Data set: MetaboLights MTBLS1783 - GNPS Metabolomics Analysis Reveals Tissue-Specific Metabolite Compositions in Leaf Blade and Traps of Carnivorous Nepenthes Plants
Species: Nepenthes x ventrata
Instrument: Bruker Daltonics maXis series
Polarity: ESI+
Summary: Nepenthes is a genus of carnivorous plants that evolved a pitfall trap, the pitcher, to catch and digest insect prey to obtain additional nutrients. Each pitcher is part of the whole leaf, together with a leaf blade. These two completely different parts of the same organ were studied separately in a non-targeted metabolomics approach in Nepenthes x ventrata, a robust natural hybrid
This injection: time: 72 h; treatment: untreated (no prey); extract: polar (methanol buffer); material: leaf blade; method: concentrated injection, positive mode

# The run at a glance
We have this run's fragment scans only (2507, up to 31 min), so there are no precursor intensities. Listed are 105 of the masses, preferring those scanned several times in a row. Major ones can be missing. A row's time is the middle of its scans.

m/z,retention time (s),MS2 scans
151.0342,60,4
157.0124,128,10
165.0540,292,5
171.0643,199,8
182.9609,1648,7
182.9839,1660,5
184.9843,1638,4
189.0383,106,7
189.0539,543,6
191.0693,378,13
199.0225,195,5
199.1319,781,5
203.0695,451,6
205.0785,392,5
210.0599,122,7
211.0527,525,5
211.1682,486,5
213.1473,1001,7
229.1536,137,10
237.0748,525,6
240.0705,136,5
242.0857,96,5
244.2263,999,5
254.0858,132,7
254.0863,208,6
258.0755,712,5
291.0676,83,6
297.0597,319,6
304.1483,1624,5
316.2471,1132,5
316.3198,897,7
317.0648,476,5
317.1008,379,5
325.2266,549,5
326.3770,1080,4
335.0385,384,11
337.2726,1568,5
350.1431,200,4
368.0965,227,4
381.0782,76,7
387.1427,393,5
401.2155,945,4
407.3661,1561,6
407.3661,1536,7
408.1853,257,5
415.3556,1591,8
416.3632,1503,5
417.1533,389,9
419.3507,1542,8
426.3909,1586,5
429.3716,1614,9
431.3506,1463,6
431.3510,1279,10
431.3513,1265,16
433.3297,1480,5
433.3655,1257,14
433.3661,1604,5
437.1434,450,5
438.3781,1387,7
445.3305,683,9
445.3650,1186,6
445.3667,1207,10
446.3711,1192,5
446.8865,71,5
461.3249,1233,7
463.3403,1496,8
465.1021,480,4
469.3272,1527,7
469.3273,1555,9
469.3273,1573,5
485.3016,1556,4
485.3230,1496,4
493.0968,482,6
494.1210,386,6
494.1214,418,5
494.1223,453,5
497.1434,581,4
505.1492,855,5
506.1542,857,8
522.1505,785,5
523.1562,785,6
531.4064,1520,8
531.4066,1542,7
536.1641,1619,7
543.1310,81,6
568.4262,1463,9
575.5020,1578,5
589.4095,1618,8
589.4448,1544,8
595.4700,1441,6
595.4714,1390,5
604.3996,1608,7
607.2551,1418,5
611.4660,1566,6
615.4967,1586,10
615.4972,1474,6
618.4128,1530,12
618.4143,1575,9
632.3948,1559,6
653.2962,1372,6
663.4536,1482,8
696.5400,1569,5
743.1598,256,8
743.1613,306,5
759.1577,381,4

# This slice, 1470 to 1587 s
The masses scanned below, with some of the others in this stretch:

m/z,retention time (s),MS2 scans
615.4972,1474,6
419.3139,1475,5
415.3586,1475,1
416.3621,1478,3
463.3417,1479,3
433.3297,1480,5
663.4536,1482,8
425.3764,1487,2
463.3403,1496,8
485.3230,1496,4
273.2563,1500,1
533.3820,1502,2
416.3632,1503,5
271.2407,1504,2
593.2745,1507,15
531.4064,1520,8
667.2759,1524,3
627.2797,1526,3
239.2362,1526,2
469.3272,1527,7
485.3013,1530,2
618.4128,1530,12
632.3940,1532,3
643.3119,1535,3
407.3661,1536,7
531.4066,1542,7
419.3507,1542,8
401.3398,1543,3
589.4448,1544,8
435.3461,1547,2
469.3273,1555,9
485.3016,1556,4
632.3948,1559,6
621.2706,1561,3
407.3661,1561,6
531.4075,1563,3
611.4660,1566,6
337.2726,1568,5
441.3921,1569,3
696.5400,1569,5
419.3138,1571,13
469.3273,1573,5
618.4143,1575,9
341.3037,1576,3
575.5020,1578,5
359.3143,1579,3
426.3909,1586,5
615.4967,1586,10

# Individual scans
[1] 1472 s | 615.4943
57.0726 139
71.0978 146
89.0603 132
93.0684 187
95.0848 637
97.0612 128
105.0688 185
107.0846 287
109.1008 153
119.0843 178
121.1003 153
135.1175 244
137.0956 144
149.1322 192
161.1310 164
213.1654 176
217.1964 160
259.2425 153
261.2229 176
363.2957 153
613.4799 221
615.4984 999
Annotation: Ion formula probably C39H67O5+.

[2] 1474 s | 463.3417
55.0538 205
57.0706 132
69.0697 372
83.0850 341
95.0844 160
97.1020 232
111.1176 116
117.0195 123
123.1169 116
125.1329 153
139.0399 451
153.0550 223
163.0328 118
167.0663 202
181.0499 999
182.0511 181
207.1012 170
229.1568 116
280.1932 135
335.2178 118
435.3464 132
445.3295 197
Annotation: The ion is C28H47O5+. Confidence 0.98.
Assigned peaks: 55.0538: C4H7+ | 57.0706: C4H9+ | 69.0697: C5H9+ | 83.0850: C6H11+ | 95.0844: C7H11+ | 123.1169: C9H15+ | 125.1329: C9H17+ | 153.0550: C8H9O3+ | 181.0499: C9H9O4+ | 207.1012: C12H15O3+ | 229.1568: C16H21O+ | 435.3464: C27H47O4+ (CO lost) | 445.3295: C28H45O4+ (H2O lost)

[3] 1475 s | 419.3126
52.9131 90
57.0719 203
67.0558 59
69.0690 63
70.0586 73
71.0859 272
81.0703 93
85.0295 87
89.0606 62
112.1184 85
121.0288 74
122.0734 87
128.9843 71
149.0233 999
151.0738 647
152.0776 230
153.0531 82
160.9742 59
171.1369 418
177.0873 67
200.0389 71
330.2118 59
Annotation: The ion is C26H43O4+. Confidence 0.98.
Structure candidates for C26H42O4 [M+H]+, most likely first: 0.26 Diisononyl phthalate, CC(C)CCCCCCOC(=O)c1ccccc1C(=O)OCCCCCCC(C)C | 0.10 bis(4,5,5-trimethylhexyl) benzene-1,2-dicarboxylate, CC(CCCOC(=O)c1ccccc1C(=O)OCCCC(C)C(C)(C)C)C(C)(C)C | 0.07 bis(4,5-dimethylheptyl) benzene-1,2-dicarboxylate, CCC(C)C(C)CCCOC(=O)c1ccccc1C(=O)OCCCC(C)C(C)CC | 0.04 bis(5-ethylheptyl) benzene-1,2-dicarboxylate, CCC(CC)CCCCOC(=O)c1ccccc1C(=O)OCCCCC(CC)CC | 0.04 Octyl decyl phthalate, CCCCCCCCCCOC(=O)c1ccccc1C(=O)OCCCCCCCC | 0.49 none of these
Assigned peaks: 69.0690: C5H9+ | 71.0859: C5H11+ | 81.0703: C6H9+ | 121.0288: C7H5O2+ | 149.0233: C8H5O3+ | 171.1369: C10H19O2+

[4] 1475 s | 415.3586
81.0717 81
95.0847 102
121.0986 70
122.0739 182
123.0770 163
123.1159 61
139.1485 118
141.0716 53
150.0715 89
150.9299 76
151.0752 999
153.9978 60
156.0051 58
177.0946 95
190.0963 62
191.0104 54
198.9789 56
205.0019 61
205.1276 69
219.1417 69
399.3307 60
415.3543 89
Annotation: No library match. Formula: undetermined. Fragments with one fitting formula: 139.1485 C10H19+, 123.1159 C9H15+, 95.0847 C7H11+.

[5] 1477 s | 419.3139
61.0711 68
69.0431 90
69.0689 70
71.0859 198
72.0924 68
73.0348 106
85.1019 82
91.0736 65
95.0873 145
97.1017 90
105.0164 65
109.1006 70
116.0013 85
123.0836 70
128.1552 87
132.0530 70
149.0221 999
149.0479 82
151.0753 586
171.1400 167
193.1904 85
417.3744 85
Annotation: The ion is C26H43O4+. Confidence 0.98. Class: Benzene and substituted derivatives.
Structure candidates for C26H42O4 [M+H]+, most likely first: 0.26 Diisononyl phthalate, CC(C)CCCCCCOC(=O)c1ccccc1C(=O)OCCCCCCC(C)C | 0.06 bis(4,5-dimethylheptyl) benzene-1,2-dicarboxylate, CCC(C)C(C)CCCOC(=O)c1ccccc1C(=O)OCCCC(C)C(C)CC | 0.03 Octyl decyl phthalate, CCCCCCCCCCOC(=O)c1ccccc1C(=O)OCCCCCCCC | 0.65 none of these
Assigned peaks: 69.0689: C5H9+ | 71.0859: C5H11+ | 85.1019: C6H13+ | 97.1017: C7H13+ | 109.1006: C8H13+ | 149.0221: C8H5O3+ | 151.0753: C9H11O2+

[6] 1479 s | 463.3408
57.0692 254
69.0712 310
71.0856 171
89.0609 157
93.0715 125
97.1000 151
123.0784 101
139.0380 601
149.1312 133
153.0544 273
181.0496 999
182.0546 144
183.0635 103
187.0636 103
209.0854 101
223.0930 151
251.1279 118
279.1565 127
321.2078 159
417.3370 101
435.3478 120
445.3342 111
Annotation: The ion is C28H47O5+. Confidence 0.92.
Assigned peaks: 57.0692: C4H9+ | 71.0856: C5H11+ | 97.1000: C7H13+ | 139.0380: C7H7O3+ | 149.1312: C11H17+ | 153.0544: C8H9O3+ | 181.0496: C9H9O4+ | 251.1279: C14H19O4+ | 417.3370: C27H45O3+ (CH2O2 lost) | 435.3478: C27H47O4+ (CO lost)

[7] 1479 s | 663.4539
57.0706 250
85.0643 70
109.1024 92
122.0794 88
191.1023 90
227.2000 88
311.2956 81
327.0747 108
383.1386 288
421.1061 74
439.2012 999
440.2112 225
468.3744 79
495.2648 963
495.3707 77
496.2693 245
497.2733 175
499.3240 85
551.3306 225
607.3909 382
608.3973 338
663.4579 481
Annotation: Level 3: C42H63O4P | [M+H]+ | Tris(2,4-di-tert-butylphenyl)phosphate or isomer | O(c1ccc(C(C)(C)C)cc1C(C)(C)C)P(=O)(Oc1ccc(C(C)(C)C)cc1C(C)(C)C)Oc1ccc(C(C)(C)C)cc1C(C)(C)C. Class: Organic acids and derivatives / Organic phosphoric acids and derivatives.
Assigned peaks: 383.1386: C22H24O4P+ | 439.2012: C26H32O4P+ | 440.2112: C26H33O4P+• | 495.2648: C30H40O4P+ | 551.3306: C34H48O4P+ | 607.3909: C38H56O4P+ (C4H8 lost) | 608.3973: C38H57O4P+• | 663.4579: C42H64O4P+ (precursor)

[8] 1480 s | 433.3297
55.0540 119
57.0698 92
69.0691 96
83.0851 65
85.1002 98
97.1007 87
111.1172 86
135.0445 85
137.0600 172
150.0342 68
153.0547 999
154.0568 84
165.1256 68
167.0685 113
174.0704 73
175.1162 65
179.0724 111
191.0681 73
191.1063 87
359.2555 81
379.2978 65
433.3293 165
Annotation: The ion is C27H45O4+. Confidence 0.93.
Assigned peaks: 55.0540: C4H7+ | 57.0698: C4H9+ | 69.0691: C5H9+ | 83.0851: C6H11+ | 85.1002: C6H13+ | 97.1007: C7H13+ | 111.1172: C8H15+ | 135.0445: C8H7O2+ | 137.0600: C8H9O2+ | 153.0547: C8H9O3+ | 191.1063: C12H15O2+ | 359.2555: C23H35O3+ (C4H10O lost) | 379.2978: C27H39O+ (3 H2O lost) | 433.3293: C27H45O4+ (precursor)

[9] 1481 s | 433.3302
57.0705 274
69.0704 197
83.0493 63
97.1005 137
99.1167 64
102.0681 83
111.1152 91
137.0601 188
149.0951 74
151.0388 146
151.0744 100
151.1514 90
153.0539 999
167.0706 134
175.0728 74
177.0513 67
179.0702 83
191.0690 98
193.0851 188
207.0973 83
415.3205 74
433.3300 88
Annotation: The ion is C27H45O4+. Confidence 0.90.
Assigned peaks: 57.0705: C4H9+ | 69.0704: C5H9+ | 83.0493: C5H7O+ | 97.1005: C7H13+ | 99.1167: C7H15+ | 137.0601: C8H9O2+ | 149.0951: C10H13O+ | 151.0388: C8H7O3+ | 151.0744: C9H11O2+ | 153.0539: C8H9O3+ | 167.0706: C9H11O3+ | 179.0702: C10H11O3+ | 191.0690: C11H11O3+ | 193.0851: C11H13O3+ | 415.3205: C27H43O3+ (H2O lost) | 433.3300: C27H45O4+ (precursor)

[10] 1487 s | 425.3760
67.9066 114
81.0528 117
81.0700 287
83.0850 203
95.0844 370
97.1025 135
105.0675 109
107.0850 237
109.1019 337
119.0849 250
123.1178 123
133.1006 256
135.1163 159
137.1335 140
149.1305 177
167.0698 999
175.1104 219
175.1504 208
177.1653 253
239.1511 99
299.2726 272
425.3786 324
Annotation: The ion is C30H49O+. Confidence 0.98. Class: Prenol lipids.
Structure candidates for C30H48O [M+H]+, most likely first: 0.25 Lupenone, C=C(C)C1CCC2(C)CCC3(C)C(CCC4C5(C)CCC(=O)C(C)(C)C5CCC43C)C12 | 0.75 none of these
Assigned peaks: 81.0700: C6H9+ | 83.0850: C6H11+ | 95.0844: C7H11+ | 107.0850: C8H11+ | 109.1019: C8H13+ | 119.0849: C9H11+ | 133.1006: C10H13+ | 135.1163: C10H15+ | 175.1104: C12H15O+ | 299.2726: C22H35+ | 425.3786: C30H49O+ (precursor)

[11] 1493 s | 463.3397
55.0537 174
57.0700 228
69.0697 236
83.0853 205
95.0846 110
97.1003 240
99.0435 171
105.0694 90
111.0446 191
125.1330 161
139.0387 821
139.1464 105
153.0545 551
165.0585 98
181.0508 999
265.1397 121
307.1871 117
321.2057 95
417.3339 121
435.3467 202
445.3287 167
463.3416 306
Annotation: The ion is C28H47O5+. Confidence 0.98.
Assigned peaks: 55.0537: C4H7+ | 57.0700: C4H9+ | 69.0697: C5H9+ | 83.0853: C6H11+ | 95.0846: C7H11+ | 97.1003: C7H13+ | 99.0435: C5H7O2+ | 105.0694: C8H9+ | 111.0446: C6H7O2+ | 125.1330: C9H17+ | 139.0387: C7H7O3+ | 153.0545: C8H9O3+ | 321.2057: C19H29O4+ | 417.3339: C27H45O3+ (CH2O2 lost) | 435.3467: C27H47O4+ (CO lost) | 445.3287: C28H45O4+ (H2O lost) | 463.3416: C28H47O5+ (precursor)

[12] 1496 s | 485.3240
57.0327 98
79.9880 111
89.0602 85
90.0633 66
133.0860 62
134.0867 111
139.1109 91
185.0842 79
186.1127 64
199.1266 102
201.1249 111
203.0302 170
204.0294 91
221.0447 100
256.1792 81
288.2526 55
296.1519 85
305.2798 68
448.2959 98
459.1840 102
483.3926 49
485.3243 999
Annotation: Ion formula probably C28H46NaO5+. This ion alone may not settle the call.

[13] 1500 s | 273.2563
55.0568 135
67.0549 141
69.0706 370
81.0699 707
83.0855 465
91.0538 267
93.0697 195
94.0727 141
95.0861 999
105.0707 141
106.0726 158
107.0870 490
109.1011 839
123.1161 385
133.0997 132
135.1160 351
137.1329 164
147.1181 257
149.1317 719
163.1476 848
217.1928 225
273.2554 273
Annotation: The ion is C20H33+. Confidence 1.00.
Assigned peaks: 67.0549: C5H7+ | 69.0706: C5H9+ | 81.0699: C6H9+ | 83.0855: C6H11+ | 91.0538: C7H7+ | 93.0697: C7H9+ | 95.0861: C7H11+ | 109.1011: C8H13+ | 123.1161: C9H15+ | 135.1160: C10H15+ | 137.1329: C10H17+ | 149.1317: C11H17+ | 163.1476: C12H19+ | 273.2554: C20H33+ (precursor)

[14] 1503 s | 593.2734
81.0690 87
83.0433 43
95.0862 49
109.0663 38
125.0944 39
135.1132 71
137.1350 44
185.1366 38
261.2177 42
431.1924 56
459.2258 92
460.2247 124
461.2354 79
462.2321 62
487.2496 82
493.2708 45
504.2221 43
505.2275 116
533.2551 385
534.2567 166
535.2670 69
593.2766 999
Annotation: Ion formula probably C35H37N4O5+. A better scan would help confirm this. Confidence 0.80.
Assigned peaks: 81.0690: C6H9+ | 95.0862: C7H11+ | 135.1132: C5H15N2O2+ | 459.2258: C28H31N2O4+ | 461.2354: C30H29N4O+ | 533.2551: C33H33N4O3+ (C2H4O2 lost) | 535.2670: C33H35N4O3+ (C2H2O2 lost) | 593.2766: C35H37N4O5+ (precursor)

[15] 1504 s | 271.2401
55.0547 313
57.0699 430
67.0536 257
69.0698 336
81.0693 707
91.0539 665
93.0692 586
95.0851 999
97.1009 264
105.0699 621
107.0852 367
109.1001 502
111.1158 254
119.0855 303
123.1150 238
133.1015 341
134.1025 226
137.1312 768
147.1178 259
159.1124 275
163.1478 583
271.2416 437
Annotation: The ion is C20H31+. Confidence 1.00.
Assigned peaks: 55.0547: C4H7+ | 57.0699: C4H9+ | 67.0536: C5H7+ | 69.0698: C5H9+ | 81.0693: C6H9+ | 91.0539: C7H7+ | 93.0692: C7H9+ | 95.0851: C7H11+ | 97.1009: C7H13+ | 105.0699: C8H9+ | 107.0852: C8H11+ | 109.1001: C8H13+ | 111.1158: C8H15+ | 119.0855: C9H11+ | 133.1015: C10H13+ | 137.1312: C10H17+ | 163.1478: C12H19+ | 271.2416: C20H31+ (precursor)

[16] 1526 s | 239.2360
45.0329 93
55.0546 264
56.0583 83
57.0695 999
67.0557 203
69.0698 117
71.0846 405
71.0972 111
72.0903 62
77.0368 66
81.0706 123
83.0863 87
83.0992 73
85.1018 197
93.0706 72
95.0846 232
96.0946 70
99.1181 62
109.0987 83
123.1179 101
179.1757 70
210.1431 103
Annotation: The ion is C16H31O+. Confidence 1.00. Class: Fatty Acyls.
Assigned peaks: 45.0329: C2H5O+ | 55.0546: C4H7+ | 57.0695: C4H9+ | 69.0698: C5H9+ | 71.0846: C5H11+ | 81.0706: C6H9+ | 83.0863: C6H11+ | 85.1018: C6H13+ | 93.0706: C7H9+ | 95.0846: C7H11+

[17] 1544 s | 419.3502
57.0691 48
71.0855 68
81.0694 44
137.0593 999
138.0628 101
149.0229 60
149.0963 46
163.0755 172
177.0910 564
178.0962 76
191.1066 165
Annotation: The ion is C27H47O3+. Confidence 1.00. Class: Prenol lipids.
Assigned peaks: 57.0691: C4H9+ | 71.0855: C5H11+ | 81.0694: C6H9+ | 137.0593: C8H9O2+ | 149.0963: C10H13O+ | 163.0755: C10H11O2+ | 177.0910: C11H13O2+ | 191.1066: C12H15O2+

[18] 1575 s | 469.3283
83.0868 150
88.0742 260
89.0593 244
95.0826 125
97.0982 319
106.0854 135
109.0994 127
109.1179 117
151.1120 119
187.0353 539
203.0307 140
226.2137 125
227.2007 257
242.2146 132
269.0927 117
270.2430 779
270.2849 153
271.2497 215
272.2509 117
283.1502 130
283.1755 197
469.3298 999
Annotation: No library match. Formula: undetermined. Fragments with one fitting formula: 151.1120 C10H15O+, 106.0854 C4H12NO2+, 89.0593 C4H9O2+.

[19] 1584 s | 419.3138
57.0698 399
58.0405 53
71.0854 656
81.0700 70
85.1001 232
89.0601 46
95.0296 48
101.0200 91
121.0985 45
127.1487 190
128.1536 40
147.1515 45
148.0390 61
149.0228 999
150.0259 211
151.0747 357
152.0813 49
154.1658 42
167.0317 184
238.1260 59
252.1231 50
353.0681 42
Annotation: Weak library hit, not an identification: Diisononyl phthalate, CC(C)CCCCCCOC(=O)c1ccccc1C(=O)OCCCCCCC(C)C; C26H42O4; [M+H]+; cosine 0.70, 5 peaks. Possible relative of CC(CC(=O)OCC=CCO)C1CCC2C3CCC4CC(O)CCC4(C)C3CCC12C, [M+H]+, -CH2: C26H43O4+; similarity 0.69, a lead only. Tentative formulas, best first: C26H43O4+, score 0.78. Assuming C26H43O4+: assigned ions: 151.0747 C9H11O2+, 149.0228 C8H5O3+, 127.1487 C9H19+, 85.1001 C6H13+, 81.0700 C6H9+, 71.0854 C5H11+, 57.0698 C4H9+.

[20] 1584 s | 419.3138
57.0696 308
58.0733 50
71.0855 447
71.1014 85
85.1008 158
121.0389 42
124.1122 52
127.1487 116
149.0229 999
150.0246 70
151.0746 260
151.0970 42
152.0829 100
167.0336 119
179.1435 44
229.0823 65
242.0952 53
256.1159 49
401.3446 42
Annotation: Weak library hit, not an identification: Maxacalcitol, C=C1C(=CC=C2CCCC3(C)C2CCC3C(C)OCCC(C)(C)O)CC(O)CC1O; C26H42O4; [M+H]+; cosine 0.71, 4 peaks. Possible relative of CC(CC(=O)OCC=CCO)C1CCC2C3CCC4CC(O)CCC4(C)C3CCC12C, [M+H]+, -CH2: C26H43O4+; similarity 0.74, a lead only. Tentative formulas, best first: C26H43O4+, score 0.81. Assuming C26H43O4+: fragment formulas: 179.1435 C12H19O+, 167.0336 C8H7O4+, 151.0970 C6H15O4+, 151.0746 C9H11O2+, 149.0229 C8H5O3+, 127.1487 C9H19+, 85.1008 C6H13+, 71.0855 C5H11+, 57.0696 C4H9+.

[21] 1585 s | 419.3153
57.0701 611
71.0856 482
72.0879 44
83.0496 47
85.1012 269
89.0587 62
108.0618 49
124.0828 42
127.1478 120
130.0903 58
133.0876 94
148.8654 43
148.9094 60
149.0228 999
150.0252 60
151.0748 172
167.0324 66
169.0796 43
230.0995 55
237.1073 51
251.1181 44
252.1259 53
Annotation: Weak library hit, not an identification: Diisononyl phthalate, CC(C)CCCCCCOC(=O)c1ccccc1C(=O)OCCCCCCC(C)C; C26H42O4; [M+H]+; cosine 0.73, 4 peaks. Tentative formulas, best first: C26H43O4+, score 0.59. If right, neutral C26H42O4, [M+H]+. Assuming C26H43O4+: peaks explained: 151.0748 C9H11O2+, 149.0228 C8H5O3+, 127.1478 C9H19+, 85.1012 C6H13+, 83.0496 C5H7O+, 71.0856 C5H11+, 57.0701 C4H9+.

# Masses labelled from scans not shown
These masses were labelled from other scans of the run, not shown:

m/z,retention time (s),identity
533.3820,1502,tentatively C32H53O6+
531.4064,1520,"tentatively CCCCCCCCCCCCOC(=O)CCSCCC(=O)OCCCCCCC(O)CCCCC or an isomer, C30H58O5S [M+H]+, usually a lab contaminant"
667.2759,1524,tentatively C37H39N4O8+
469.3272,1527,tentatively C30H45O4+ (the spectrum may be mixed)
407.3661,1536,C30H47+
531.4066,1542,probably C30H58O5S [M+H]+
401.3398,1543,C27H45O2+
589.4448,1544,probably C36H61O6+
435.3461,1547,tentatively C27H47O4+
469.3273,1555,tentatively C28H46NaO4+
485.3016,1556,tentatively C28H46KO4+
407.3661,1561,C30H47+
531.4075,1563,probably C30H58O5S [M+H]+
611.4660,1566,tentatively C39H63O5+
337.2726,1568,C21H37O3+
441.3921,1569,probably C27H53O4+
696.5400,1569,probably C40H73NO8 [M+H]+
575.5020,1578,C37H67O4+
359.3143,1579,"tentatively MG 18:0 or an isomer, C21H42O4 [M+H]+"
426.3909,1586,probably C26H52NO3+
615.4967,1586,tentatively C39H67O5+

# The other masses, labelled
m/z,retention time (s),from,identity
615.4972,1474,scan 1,tentatively C39H67O5+
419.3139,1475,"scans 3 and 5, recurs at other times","C26H43O4+ (perhaps background, or a peak's tail)"
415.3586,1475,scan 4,unknown
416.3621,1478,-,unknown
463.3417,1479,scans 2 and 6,C28H47O5+
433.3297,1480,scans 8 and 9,C27H45O4+
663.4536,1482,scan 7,"tentatively Tris(2,4-di-tert-butylphenyl)phosphate or an isomer, C42H63O4P [M+H]+, usually a lab contaminant"
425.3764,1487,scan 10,C30H49O+
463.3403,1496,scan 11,C28H47O5+
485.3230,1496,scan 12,tentatively C28H46NaO5+
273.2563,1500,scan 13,C20H33+
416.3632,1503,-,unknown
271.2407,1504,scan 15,C20H31+
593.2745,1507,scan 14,tentatively C35H37N4O5+
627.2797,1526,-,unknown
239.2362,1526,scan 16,C16H31O+
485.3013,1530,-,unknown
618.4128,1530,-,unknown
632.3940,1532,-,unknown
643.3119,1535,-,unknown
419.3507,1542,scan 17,C27H47O3+
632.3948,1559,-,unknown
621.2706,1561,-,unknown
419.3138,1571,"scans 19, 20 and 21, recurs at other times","unknown (perhaps background, or a peak's tail)"
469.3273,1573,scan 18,unknown
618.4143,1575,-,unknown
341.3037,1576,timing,probably [M+H-H2O]+ of the molecule that gives 359.3143 (tentatively MG 18:0 or an isomer)

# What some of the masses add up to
- At 1579 s, 2 masses probably come from one molecule, tentatively MG 18:0 or an isomer (C21H42O4): 359.3143 [M+H]+ and 341.3037 [M+H-H2O]+.